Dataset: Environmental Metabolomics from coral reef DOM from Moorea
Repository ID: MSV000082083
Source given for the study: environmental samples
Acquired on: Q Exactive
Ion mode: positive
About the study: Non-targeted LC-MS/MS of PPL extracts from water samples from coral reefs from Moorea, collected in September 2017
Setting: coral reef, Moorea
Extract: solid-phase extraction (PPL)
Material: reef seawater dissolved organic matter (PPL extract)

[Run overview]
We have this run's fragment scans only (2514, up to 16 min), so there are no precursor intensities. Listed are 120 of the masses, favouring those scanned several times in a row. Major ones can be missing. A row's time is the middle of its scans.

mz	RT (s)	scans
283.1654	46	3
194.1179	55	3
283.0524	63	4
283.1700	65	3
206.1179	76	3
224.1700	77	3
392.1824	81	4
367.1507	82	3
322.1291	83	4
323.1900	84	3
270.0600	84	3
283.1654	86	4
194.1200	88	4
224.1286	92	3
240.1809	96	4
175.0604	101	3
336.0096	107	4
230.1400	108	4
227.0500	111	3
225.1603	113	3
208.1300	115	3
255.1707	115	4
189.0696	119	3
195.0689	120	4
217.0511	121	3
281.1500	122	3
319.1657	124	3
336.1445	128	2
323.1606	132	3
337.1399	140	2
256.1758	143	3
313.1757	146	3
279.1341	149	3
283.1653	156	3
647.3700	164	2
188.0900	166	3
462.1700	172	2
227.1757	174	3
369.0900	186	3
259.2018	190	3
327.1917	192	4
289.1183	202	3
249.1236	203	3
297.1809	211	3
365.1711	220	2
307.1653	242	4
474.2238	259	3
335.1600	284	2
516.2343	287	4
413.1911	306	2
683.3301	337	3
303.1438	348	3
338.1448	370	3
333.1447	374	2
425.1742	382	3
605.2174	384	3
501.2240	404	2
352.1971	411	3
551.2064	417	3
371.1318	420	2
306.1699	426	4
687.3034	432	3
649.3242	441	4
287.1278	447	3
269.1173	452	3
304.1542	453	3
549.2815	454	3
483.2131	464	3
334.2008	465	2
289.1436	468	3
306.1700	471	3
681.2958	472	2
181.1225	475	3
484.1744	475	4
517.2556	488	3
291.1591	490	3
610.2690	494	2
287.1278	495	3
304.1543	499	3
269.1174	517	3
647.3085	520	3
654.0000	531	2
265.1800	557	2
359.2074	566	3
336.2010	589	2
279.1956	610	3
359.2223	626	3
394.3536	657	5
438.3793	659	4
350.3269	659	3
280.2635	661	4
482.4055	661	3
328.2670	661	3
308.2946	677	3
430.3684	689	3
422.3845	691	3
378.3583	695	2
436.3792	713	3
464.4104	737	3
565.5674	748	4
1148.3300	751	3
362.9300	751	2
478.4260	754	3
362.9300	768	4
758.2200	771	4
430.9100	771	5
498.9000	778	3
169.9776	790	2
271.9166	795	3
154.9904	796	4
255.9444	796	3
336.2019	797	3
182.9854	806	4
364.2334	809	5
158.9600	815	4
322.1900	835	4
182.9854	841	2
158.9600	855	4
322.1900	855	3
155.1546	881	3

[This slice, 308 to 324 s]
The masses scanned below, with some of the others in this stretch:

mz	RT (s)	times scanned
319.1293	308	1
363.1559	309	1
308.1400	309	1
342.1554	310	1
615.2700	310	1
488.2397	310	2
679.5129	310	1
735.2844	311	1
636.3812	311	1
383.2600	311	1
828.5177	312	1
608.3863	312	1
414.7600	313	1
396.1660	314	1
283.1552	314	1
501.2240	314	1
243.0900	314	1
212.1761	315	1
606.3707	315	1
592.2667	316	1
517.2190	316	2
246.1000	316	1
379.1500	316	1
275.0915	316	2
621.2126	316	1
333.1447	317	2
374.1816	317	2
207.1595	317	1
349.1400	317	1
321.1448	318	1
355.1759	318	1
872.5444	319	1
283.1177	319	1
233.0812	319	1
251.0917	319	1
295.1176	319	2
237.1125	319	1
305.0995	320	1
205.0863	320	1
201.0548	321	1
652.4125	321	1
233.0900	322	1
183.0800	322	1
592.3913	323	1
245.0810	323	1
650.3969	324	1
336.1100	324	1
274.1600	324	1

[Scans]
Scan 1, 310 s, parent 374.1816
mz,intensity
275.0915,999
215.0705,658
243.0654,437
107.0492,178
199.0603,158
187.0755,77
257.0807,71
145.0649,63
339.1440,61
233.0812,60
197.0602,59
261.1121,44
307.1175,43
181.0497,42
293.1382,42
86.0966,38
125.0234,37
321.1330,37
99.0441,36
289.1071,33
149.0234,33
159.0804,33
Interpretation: Ion C17H28NO8+, likely [M+NH4]+ of C17H24O8; structure open.
Assigned peaks: 107.0492 C7H7O+; 145.0649 C10H9O+; 181.0497 C9H9O4+; 187.0755 C12H11O2+; 197.0602 C13H9O2+; 199.0603 C9H11O5+; 243.0654 C14H11O4+; 257.0807 C15H13O4+; 261.1121 C15H17O4+; 275.0915 C15H15O5+; 293.1382 C16H21O5+; 307.1175 C16H19O6+; 339.1440 C17H23O7+ (H2O + NH3 lost)

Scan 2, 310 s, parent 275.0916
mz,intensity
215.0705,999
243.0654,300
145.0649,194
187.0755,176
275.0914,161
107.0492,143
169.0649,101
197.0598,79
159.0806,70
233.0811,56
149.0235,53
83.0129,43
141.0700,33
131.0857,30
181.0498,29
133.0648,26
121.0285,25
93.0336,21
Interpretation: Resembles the [M]+ spectrum of Pelargonidin (Oc1ccc(-c2[o+]c3cc(O)cc(O)c3cc2O)cc1, m/z 271.0601); the precursor differs by +H4. That gives C15H15O5+. The link is tentative.
Assigned peaks: 121.0285 C7H5O2+; 145.0649 C10H9O+; 149.0235 C8H5O3+; 169.0649 C12H9O+; 181.0498 C9H9O4+ (C6H6O lost); 187.0755 C12H11O2+ (C3H4O3 lost); 197.0598 C13H9O2+ (C2H6O3 lost); 215.0705 C13H11O3+ (C2H4O2 lost); 233.0811 C13H13O4+ (C2H2O lost); 243.0654 C14H11O4+ (CH4O lost); 275.0914 C15H15O5+ (precursor)

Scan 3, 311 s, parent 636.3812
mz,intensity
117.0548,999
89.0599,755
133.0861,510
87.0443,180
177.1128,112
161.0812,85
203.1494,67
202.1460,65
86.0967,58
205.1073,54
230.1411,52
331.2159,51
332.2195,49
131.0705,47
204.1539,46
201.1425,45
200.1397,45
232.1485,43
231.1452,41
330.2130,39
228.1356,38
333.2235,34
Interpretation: Likely COC(=O)COCCOCCOCCOCCOCCOCCOCCOCCOCCOCCOCCOCCO (C27H54O15, [M+NH4]+). Class: Carboxylic acids and derivatives.
Assigned peaks: 87.0443 C4H7O2+; 89.0599 C4H9O2+; 117.0548 C5H9O3+; 131.0705 C6H11O3+; 133.0861 C6H13O3+; 161.0812 C7H13O4+; 177.1128 C8H17O4+; 205.1073 C9H17O5+
Structure candidates for C27H54O15 [M+NH4]+, most likely first: COC(=O)COCCOCCOCCOCCOCCOCCOCCOCCOCCOCCOCCOCCO (0.71); O=C(O)CCOCCOCCOCCOCCOCCOCCOCCOCCOCCOCCOCCOCCO (0.06); not listed (0.23)

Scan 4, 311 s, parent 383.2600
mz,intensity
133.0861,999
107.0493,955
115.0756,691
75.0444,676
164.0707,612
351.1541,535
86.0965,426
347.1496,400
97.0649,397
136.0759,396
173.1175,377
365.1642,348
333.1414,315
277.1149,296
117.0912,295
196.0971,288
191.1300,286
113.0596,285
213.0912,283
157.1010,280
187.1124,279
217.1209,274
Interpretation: By mass alone: 173.1175 C9H17O3+, 157.1010 C12H13+, 136.0759 C8H10NO+, 133.0861 C6H13O3+, 117.0912 C6H13O2+, 115.0756 C6H11O2+, 113.0596 C6H9O2+, 107.0493 C7H7O+, 97.0649 C6H9O+, 86.0965 C5H12N+, 75.0444 C3H7O2+. No confident formula. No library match.

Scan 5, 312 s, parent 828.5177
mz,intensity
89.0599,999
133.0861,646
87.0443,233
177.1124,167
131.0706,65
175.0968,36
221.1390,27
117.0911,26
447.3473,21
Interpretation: Likely OCCOCCOCCOCCOCCOCCOCCOCCOCCOCCOCCOCCOCCOCCOCCOCCOCCOCCO (C36H74O19, [M+NH4]+). Class: Organooxygen compounds.
Assigned peaks: 87.0443 C4H7O2+; 89.0599 C4H9O2+; 131.0706 C6H11O3+; 133.0861 C6H13O3+; 177.1124 C8H17O4+
Structure candidates for C36H74O19 [M+NH4]+, most likely first: OCCOCCOCCOCCOCCOCCOCCOCCOCCOCCOCCOCCOCCOCCOCCOCCOCCOCCO (0.70); not listed (0.30)

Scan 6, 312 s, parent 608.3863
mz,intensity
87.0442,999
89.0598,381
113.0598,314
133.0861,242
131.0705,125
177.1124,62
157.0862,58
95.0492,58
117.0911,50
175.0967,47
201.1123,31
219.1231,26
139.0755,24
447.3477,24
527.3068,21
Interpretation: Likely HO-PEG13-OH, OCCOCCOCCOCCOCCOCCOCCOCCOCCOCCOCCOCCOCCO (C26H54O14, [M+NH4]+). Class: Organooxygen compounds.
Assigned peaks: 87.0442 C4H7O2+; 89.0598 C4H9O2+; 95.0492 C6H7O+; 113.0598 C6H9O2+; 117.0911 C6H13O2+; 131.0705 C6H11O3+; 133.0861 C6H13O3+; 157.0862 C8H13O3+; 175.0967 C8H15O4+; 177.1124 C8H17O4+
Structure candidates for C26H54O14 [M+NH4]+, most likely first: HO-PEG13-OH, OCCOCCOCCOCCOCCOCCOCCOCCOCCOCCOCCOCCOCCO (0.79); not listed (0.21)

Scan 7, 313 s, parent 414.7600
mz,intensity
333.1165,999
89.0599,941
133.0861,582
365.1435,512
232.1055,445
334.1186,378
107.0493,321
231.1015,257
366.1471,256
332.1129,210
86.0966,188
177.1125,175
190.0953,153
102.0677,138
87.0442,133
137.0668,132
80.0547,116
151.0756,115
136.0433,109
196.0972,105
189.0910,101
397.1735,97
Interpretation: By mass alone: 133.0861 C6H13O3+, 107.0493 C7H7O+, 89.0599 C4H9O2+, 87.0442 C4H7O2+, 86.0966 C5H12N+. No confident formula. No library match.

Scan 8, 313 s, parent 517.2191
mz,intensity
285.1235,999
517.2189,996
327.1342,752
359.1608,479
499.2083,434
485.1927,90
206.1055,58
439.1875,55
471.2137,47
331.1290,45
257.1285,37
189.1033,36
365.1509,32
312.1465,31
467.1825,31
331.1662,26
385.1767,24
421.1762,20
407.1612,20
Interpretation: Mass differences fit H2O to 499.2083. Ranked ion formulas (unconfirmed): C26H33N2O9+ 0.74; C27H37N2O4S2+ 0.14. Top candidate: [M+H]+ of C26H32N2O9. Under C26H33N2O9+: fragments: 499.2083 C26H31N2O8+, 485.1927 C25H29N2O8+, 471.2137 C25H31N2O7+, 439.1875 C24H27N2O6+, 359.1608 C19H23N2O5+, 331.1290 C17H19N2O5+, 327.1342 C18H19N2O4+, 285.1235 C16H17N2O3+. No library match.

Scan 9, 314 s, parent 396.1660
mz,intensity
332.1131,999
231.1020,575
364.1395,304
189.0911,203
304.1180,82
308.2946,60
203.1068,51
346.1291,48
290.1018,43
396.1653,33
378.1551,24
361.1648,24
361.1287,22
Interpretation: Ion formula C19H26NO8+; adduct and structure open.
Assigned peaks: 189.0911 C12H13O2+; 203.1068 C13H15O2+; 231.1020 C14H15O3+; 290.1018 C15H16NO5+; 304.1180 C16H18NO5+ (C3H8O3 lost); 332.1131 C17H18NO6+; 346.1291 C18H20NO6+; 364.1395 C18H22NO7+ (CH4O lost); 396.1653 C19H26NO8+ (precursor)

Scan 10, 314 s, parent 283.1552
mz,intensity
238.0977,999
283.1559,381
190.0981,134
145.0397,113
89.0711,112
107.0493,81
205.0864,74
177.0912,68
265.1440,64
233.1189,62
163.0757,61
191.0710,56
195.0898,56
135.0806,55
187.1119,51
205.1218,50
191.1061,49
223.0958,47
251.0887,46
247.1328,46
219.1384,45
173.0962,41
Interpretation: Probably not a sample metabolite as such: calcium adduct ion, CaC10H26N3O2Na+.

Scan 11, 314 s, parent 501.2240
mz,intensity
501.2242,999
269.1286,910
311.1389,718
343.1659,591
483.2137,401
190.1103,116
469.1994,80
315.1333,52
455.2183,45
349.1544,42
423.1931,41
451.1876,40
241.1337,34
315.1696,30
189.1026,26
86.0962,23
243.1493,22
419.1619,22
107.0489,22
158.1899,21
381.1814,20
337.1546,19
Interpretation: Ion formula C26H33N2O8+; adduct and structure open.
Assigned peaks: 190.1103 C11H14N2O+•; 269.1286 C16H17N2O2+; 311.1389 C18H19N2O3+; 315.1333 C17H19N2O4+; 343.1659 C19H23N2O4+; 349.1544 C21H21N2O3+; 423.1931 C24H27N2O5+ (C2H6O3 lost); 451.1876 C25H27N2O6+; 455.2183 C25H31N2O6+ (CH2O2 lost); 469.1994 C25H29N2O7+ (CH4O lost); 483.2137 C26H31N2O7+ (H2O lost); 501.2242 C26H33N2O8+ (precursor)

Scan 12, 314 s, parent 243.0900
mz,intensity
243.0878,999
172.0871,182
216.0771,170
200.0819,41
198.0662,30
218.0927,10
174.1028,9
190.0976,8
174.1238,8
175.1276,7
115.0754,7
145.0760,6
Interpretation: No confident formula. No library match.

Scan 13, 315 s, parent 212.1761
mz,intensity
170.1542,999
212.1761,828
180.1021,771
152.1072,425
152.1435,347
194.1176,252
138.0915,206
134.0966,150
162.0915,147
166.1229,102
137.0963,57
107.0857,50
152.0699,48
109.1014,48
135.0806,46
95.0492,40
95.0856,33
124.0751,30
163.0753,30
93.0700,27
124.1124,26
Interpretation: Best ion formula, uncertain: C11H22N3O+.
Assigned peaks: 107.0857 C8H11+; 109.1014 C8H13+; 134.0966 C9H12N+; 137.0963 C9H13O+ (C2H9N3 lost); 138.0915 C8H12NO+ (C3H10N2 lost); 152.1072 C9H14NO+ (C2H8N2 lost); 152.1435 C10H18N+ (CH4N2O lost); 166.1229 C10H16NO+ (CH6N2 lost); 170.1542 C10H20NO+ (CH2N2 lost); 212.1761 C11H22N3O+ (precursor)

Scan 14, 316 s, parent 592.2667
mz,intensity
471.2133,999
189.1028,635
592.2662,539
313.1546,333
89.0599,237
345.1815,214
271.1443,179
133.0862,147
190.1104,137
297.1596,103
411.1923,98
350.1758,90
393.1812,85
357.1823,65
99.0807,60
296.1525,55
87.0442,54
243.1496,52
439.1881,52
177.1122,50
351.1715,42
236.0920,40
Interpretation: By mass alone: 133.0862 C6H13O3+, 99.0807 C6H11O+, 89.0599 C4H9O2+, 87.0442 C4H7O2+. No confident formula. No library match.

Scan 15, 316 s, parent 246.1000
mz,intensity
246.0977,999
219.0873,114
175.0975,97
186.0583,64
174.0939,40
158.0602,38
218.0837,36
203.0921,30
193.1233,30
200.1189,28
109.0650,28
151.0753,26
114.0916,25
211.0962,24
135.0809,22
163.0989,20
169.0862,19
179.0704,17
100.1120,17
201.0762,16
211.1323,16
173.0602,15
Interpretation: By mass alone: 135.0809 C9H11O+, 114.0916 C6H12NO+, 109.0650 C7H9O+, 100.1120 C6H14N+. No confident formula. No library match.

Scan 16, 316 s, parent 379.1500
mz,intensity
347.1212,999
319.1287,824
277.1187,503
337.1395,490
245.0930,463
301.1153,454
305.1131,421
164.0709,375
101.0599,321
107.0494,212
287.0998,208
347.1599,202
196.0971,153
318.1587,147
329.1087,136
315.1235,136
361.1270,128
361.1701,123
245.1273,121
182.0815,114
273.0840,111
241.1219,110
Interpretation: Mass differences fit C2H2O to 337.1395, C2H4O2 to 319.1287. By mass alone: 107.0494 C7H7O+, 101.0599 C5H9O2+. No confident formula. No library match.

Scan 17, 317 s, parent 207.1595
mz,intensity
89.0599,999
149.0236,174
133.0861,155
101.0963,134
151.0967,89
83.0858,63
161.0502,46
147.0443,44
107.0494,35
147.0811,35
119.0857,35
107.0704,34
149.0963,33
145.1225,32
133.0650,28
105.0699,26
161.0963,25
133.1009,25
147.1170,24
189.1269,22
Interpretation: [M+H]+ of C10H22O4; a weak lead is Triethylene glycol monobutyl ether, CCCCOCCOCCOCCO or something close to it.
Assigned peaks: 83.0858 C6H11+; 89.0599 C4H9O2+; 101.0963 C6H13O+; 133.0861 C6H13O3+ (C4H10O lost); 151.0967 C6H15O4+ (C4H8 lost)

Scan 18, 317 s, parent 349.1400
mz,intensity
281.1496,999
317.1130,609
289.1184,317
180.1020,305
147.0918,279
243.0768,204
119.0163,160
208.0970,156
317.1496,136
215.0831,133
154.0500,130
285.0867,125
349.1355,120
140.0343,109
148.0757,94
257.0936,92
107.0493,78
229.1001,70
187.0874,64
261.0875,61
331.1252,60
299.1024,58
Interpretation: Ion C17H21N2O6+, likely [M+H]+ of C17H20N2O6; structure open.
Assigned peaks: 107.0493 C7H7O+; 140.0343 C6H6NO3+; 147.0918 C9H11N2+; 148.0757 C9H10NO+; 154.0500 C7H8NO3+; 180.1020 C10H14NO2+; 187.0874 C11H11N2O+; 208.0970 C11H14NO3+; 243.0768 C13H11N2O3+; 261.0875 C13H13N2O4+ (C4H8O2 lost); 285.0867 C15H13N2O4+; 289.1184 C15H17N2O4+ (C2H4O2 lost); 299.1024 C16H15N2O4+; 317.1130 C16H17N2O5+ (CH4O lost)

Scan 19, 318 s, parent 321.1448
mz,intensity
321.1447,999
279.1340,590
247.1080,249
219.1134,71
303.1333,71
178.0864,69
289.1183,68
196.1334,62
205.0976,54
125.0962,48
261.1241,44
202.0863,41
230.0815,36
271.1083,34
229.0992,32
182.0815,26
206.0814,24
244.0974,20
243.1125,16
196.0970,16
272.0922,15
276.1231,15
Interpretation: Ion C16H21N2O5+, likely [M+H]+ of C16H20N2O5; structure open.
Assigned peaks: 125.0962 C8H13O+; 178.0864 C10H12NO2+; 182.0815 C9H12NO3+; 196.1334 C11H18NO2+; 202.0863 C12H12NO2+; 205.0976 C11H13N2O2+; 219.1134 C12H15N2O2+; 230.0815 C13H12NO3+ (C3H9NO2 lost); 247.1080 C13H15N2O3+ (C3H6O2 lost); 261.1241 C14H17N2O3+ (C2H4O2 lost); 271.1083 C15H15N2O3+; 279.1340 C14H19N2O4+ (C2H2O lost); 289.1183 C15H17N2O4+ (CH4O lost); 303.1333 C16H19N2O4+ (H2O lost); 321.1447 C16H21N2O5+ (precursor)

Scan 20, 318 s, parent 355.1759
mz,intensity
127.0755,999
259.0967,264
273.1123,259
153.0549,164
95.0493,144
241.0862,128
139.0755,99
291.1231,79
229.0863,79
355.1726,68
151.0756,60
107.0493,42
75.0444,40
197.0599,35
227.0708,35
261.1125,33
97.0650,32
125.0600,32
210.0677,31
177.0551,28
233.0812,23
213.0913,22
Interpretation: Likely metal adduct ion.

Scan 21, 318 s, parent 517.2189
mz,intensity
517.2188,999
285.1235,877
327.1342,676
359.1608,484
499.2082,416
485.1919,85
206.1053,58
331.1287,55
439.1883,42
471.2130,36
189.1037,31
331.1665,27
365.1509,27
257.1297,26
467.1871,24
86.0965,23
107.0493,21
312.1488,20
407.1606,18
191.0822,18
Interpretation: C26H33N2O9+ fits the precursor's mass; [M+H]+ of C26H32N2O9. Structure not assigned.
Assigned peaks: 285.1235 C16H17N2O3+; 327.1342 C18H19N2O4+; 331.1287 C17H19N2O5+; 359.1608 C19H23N2O5+; 439.1883 C24H27N2O6+ (C2H6O3 lost); 471.2130 C25H31N2O7+ (CH2O2 lost); 485.1919 C25H29N2O8+ (CH4O lost); 499.2082 C26H31N2O8+ (H2O lost); 517.2188 C26H33N2O9+ (precursor)

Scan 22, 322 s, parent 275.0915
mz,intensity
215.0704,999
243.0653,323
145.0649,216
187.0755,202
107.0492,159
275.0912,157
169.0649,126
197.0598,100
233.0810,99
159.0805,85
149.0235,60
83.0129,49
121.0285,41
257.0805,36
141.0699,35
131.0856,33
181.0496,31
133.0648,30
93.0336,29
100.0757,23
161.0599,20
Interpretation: Ion formula C15H15O5+; adduct and structure open.
Assigned peaks: 83.0129 C4H3O2+; 107.0492 C7H7O+; 121.0285 C7H5O2+; 145.0649 C10H9O+; 149.0235 C8H5O3+; 159.0805 C11H11O+; 169.0649 C12H9O+; 187.0755 C12H11O2+ (C3H4O3 lost); 197.0598 C13H9O2+ (C2H6O3 lost); 215.0704 C13H11O3+ (C2H4O2 lost); 233.0810 C13H13O4+ (C2H2O lost); 243.0653 C14H11O4+ (CH4O lost); 275.0912 C15H15O5+ (precursor)

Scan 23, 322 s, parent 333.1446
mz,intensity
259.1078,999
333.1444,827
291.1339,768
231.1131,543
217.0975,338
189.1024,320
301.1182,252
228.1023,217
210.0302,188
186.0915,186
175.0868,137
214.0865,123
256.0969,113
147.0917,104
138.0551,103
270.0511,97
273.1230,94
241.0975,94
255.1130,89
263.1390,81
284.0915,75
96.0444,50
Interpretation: Best ion formula, uncertain: C17H21N2O5+.
Assigned peaks: 96.0444 C5H6NO+; 138.0551 C7H8NO2+; 147.0917 C9H11N2+; 175.0868 C10H11N2O+; 186.0915 C12H12NO+; 189.1024 C11H13N2O+; 214.0865 C13H12NO2+; 217.0975 C12H13N2O2+; 228.1023 C14H14NO2+; 231.1131 C13H15N2O2+; 241.0975 C14H13N2O2+ (C3H8O3 lost); 255.1130 C15H15N2O2+ (C2H6O3 lost); 256.0969 C15H14NO3+ (C2H7NO2 lost); 259.1078 C14H15N2O3+ (C3H6O2 lost); 263.1390 C14H19N2O3+ (C3H2O2 lost); 273.1230 C15H17N2O3+ (C2H4O2 lost); 284.0915 C16H14NO4+; 291.1339 C15H19N2O4+ (C2H2O lost); 301.1182 C16H17N2O4+ (CH4O lost); 333.1444 C17H21N2O5+ (precursor)

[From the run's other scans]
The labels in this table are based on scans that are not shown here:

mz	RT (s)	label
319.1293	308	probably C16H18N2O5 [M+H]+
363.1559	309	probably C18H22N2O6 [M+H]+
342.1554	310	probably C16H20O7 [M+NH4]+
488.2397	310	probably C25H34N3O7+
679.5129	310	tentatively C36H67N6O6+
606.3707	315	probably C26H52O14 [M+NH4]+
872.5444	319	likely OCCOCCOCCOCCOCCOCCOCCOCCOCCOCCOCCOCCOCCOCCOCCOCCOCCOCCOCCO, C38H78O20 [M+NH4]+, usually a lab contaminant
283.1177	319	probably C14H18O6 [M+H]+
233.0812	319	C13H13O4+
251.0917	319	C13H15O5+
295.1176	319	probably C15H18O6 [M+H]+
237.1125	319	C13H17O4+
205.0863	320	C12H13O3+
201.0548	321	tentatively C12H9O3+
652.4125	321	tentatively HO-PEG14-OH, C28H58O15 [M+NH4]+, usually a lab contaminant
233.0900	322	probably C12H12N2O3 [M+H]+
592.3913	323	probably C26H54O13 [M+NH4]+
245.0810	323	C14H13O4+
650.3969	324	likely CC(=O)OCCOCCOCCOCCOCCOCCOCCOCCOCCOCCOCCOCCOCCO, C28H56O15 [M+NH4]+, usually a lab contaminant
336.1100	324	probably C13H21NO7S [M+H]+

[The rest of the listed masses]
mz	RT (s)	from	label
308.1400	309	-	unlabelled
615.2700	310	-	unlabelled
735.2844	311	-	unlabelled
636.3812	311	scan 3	likely COC(=O)COCCOCCOCCOCCOCCOCCOCCOCCOCCOCCOCCOCCO, C27H54O15 [M+NH4]+, usually a lab contaminant
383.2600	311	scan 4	unlabelled
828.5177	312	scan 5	likely OCCOCCOCCOCCOCCOCCOCCOCCOCCOCCOCCOCCOCCOCCOCCOCCOCCOCCO, C36H74O19 [M+NH4]+, usually a lab contaminant
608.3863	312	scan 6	likely HO-PEG13-OH, C26H54O14 [M+NH4]+, usually a lab contaminant
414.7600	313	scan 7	unlabelled
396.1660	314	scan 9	C19H26NO8+
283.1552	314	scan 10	probably a calcium adduct ion
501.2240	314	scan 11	C26H33N2O8+
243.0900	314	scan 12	unlabelled
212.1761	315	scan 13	tentatively C11H22N3O+
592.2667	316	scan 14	unlabelled
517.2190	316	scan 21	probably C26H32N2O9 [M+H]+
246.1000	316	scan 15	unlabelled
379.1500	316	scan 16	unlabelled
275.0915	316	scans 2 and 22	C15H15O5+
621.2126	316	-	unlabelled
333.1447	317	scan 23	tentatively C17H21N2O5+
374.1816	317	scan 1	probably C17H24O8 [M+NH4]+
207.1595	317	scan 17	tentatively Triethylene glycol monobutyl ether or an isomer, C10H22O4 [M+H]+, usually a lab contaminant
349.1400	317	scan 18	probably C17H20N2O6 [M+H]+
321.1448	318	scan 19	probably C16H20N2O5 [M+H]+
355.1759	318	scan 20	probably a metal adduct ion
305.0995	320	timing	probably [M+Na]+ of the molecule that gives 283.1177 (C14H18O6)
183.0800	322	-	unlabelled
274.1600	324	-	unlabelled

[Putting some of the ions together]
- At 319 s, 2 masses probably come from one molecule, C14H18O6: 283.1177 [M+H]+ and 305.0995 [M+Na]+.